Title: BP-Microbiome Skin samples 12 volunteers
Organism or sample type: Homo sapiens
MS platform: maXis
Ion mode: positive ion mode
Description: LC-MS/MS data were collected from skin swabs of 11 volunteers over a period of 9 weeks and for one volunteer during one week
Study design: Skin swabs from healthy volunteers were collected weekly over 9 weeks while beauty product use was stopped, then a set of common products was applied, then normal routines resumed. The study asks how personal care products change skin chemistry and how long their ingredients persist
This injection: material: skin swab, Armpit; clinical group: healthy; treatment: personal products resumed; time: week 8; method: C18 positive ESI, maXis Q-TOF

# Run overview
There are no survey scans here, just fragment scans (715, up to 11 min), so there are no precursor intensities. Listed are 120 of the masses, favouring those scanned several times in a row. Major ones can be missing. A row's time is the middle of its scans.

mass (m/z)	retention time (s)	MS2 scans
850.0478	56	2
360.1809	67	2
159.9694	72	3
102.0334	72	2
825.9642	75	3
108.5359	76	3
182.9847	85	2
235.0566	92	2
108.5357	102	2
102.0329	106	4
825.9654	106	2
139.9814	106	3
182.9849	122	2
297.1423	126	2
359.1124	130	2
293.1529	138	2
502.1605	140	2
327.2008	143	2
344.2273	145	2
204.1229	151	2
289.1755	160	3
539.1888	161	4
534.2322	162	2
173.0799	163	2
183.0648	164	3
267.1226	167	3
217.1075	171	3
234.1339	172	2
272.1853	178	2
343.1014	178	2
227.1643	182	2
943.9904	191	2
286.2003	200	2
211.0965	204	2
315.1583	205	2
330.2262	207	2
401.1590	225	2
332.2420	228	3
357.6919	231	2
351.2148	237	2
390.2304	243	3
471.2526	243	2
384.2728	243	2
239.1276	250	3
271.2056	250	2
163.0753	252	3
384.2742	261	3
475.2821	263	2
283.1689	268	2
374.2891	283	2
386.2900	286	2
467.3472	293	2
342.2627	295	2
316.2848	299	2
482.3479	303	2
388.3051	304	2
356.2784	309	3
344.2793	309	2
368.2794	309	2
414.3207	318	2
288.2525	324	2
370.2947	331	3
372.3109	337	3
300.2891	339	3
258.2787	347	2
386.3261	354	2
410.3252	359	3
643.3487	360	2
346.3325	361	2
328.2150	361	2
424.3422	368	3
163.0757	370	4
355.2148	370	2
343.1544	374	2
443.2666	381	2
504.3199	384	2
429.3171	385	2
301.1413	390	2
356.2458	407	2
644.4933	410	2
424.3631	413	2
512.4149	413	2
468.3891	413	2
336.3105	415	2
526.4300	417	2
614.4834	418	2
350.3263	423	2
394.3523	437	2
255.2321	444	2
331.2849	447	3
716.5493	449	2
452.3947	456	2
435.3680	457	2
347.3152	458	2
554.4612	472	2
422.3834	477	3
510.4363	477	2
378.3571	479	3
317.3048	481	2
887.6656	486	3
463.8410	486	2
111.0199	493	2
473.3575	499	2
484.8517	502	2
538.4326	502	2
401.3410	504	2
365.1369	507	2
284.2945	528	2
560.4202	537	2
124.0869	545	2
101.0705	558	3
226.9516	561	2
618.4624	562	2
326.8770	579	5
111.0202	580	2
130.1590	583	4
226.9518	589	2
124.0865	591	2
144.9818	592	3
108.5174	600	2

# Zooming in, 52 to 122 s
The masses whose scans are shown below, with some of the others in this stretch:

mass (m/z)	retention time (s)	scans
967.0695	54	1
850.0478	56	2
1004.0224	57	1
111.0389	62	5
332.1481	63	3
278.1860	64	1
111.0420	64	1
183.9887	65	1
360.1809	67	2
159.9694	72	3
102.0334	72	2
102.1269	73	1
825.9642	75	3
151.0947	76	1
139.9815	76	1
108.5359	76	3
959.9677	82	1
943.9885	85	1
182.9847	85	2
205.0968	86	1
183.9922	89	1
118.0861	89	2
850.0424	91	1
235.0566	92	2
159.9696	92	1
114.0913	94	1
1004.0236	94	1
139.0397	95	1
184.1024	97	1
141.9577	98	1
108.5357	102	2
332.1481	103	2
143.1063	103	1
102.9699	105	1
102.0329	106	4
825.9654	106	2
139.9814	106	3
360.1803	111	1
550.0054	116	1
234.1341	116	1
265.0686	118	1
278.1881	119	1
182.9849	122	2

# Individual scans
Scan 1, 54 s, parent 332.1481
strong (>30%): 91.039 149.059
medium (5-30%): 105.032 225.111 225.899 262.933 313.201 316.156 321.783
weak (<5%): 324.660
Composition C18H22NO5+; not identified further. A better scan would help confirm this. (p = 0.95)

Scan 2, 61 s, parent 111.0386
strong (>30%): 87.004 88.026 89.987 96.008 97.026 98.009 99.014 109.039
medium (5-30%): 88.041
Not annotated.

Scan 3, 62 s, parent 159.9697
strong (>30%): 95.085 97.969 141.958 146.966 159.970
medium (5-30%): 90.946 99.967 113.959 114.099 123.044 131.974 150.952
Best ion formula, uncertain: C4H2NO4S+. A better scan would help confirm this.

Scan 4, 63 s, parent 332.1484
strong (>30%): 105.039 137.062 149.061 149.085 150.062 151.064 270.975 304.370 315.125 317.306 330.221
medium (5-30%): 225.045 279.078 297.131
Composition C18H22NO5+; not identified further. A better scan would help confirm this. Some main peaks are unassigned, so the spectrum may be mixed.

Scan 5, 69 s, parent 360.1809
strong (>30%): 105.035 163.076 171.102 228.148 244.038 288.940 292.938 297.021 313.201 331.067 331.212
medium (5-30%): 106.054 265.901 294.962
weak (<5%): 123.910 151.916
Best ion formula, uncertain: C20H26NO5+. A better scan would help confirm this. Some main peaks are unassigned, so the spectrum may be mixed.

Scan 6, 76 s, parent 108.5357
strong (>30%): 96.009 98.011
Likely inorganic or metal-containing ion. A better scan would help confirm this. (p = 0.62)

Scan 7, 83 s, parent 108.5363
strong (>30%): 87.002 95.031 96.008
Likely inorganic or metal-containing ion. A better scan would help confirm this. (p = 0.74)

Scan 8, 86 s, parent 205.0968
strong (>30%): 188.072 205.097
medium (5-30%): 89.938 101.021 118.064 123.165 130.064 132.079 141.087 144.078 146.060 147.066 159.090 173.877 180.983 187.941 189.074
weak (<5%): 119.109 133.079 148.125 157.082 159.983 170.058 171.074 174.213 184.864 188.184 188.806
[M+H]+ of C11H12N2O2, probably Tryptophan, NC(Cc1c[nH]c2ccccc12)C(=O)O. (p = 0.87). Class: Indoles and derivatives. A better scan would help confirm this.
Structure candidates for C11H12N2O2 [M+H]+, most likely first: Tryptophan, NC(Cc1c[nH]c2ccccc12)C(=O)O, p=0.87; something else, p=0.13

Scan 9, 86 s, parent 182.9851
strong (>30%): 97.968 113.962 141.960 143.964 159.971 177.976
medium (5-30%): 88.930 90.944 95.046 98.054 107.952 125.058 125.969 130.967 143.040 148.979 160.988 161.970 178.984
Likely inorganic or metal-containing ion. A better scan would help confirm this. (p = 0.78)

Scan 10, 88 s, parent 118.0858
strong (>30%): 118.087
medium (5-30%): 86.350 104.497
Best ion formula, uncertain: C5H12NO2+. A better scan would help confirm this.

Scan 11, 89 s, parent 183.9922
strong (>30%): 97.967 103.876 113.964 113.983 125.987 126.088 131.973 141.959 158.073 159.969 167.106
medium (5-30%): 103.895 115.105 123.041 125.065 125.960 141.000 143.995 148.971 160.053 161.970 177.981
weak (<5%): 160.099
Likely inorganic or metal-containing ion. A better scan would help confirm this. (p = 0.76)

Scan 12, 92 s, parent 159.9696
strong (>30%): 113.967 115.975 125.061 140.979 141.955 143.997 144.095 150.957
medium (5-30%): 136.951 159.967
Best ion formula, uncertain: C4H2NO4S+. A better scan would help confirm this. Some main peaks are unassigned, so the spectrum may be mixed.

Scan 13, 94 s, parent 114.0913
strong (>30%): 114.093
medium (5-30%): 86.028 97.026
Best ion formula, uncertain: C6H12NO+. A better scan would help confirm this.

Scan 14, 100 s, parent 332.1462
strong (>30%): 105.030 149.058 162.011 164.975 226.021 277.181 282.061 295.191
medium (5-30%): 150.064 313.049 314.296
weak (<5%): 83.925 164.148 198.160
Best ion formula, uncertain: C18H22NO5+. A better scan would help confirm this. Some main peaks are unassigned, so the spectrum may be mixed.

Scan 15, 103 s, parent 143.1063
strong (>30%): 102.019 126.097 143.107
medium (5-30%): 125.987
Composition C8H15O2+; not identified further. A better scan would help confirm this.

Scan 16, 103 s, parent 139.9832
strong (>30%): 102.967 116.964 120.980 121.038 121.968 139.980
Likely inorganic or metal-containing ion. (p = 0.80)

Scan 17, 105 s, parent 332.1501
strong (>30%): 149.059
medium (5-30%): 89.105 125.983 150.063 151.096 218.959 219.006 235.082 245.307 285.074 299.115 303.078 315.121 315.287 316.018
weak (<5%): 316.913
Best ion formula, uncertain: C18H22NO5+. (p = 0.69)

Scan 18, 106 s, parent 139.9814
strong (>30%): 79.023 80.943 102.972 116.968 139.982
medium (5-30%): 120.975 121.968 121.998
Likely inorganic or metal-containing ion. A better scan would help confirm this. (p = 0.73)

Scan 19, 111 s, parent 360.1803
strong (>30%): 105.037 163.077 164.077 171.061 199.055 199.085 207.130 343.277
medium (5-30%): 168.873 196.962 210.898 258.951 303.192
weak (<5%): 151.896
Best ion formula, uncertain: C20H26NO5+. A better scan would help confirm this. Some main peaks are unassigned, so the spectrum may be mixed.

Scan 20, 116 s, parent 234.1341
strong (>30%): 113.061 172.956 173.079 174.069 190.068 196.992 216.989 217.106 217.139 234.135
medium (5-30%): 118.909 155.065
Best ion formula, uncertain: C10H20NO5+. This spectrum alone may not be enough to confirm it.

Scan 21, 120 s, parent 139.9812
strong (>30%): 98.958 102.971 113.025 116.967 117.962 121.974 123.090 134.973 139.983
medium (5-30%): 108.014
Likely inorganic or metal-containing ion. A better scan would help confirm this. (p = 0.64)

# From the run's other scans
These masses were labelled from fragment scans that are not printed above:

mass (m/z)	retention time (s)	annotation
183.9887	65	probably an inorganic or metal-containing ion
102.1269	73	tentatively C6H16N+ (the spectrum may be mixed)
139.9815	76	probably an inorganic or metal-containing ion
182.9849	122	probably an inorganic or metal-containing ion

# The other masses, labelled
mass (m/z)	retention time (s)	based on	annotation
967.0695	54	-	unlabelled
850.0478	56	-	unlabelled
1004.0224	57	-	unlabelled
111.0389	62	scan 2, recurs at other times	unlabelled (perhaps background, or a peak's tail)
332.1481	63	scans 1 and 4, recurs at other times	probably C18H22NO5+ (perhaps background, or a peak's tail)
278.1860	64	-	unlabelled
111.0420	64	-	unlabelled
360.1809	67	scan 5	tentatively C20H26NO5+ (the spectrum may be mixed)
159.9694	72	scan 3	tentatively C4H2NO4S+
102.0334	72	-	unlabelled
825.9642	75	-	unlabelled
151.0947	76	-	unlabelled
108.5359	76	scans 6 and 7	probably an inorganic or metal-containing ion
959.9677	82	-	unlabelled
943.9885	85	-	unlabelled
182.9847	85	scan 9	probably an inorganic or metal-containing ion
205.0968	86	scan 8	likely Tryptophan, C11H12N2O2 [M+H]+
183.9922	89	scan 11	probably an inorganic or metal-containing ion
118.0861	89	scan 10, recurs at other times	tentatively C5H12NO2+ (perhaps background, or a peak's tail)
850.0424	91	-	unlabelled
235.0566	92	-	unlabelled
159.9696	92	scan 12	tentatively C4H2NO4S+ (the spectrum may be mixed)
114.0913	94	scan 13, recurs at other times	tentatively C6H12NO+ (perhaps background, or a peak's tail)
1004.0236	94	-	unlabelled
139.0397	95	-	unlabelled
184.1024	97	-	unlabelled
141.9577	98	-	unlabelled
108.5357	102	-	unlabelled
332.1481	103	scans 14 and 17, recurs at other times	tentatively C18H22NO5+ (the spectrum may be mixed) (perhaps background, or a peak's tail)
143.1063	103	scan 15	probably C8H15O2+
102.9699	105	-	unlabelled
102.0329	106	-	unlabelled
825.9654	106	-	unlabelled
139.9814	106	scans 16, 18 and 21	probably an inorganic or metal-containing ion
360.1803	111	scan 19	tentatively C20H26NO5+ (the spectrum may be mixed)
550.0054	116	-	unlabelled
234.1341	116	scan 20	tentatively C10H20NO5+
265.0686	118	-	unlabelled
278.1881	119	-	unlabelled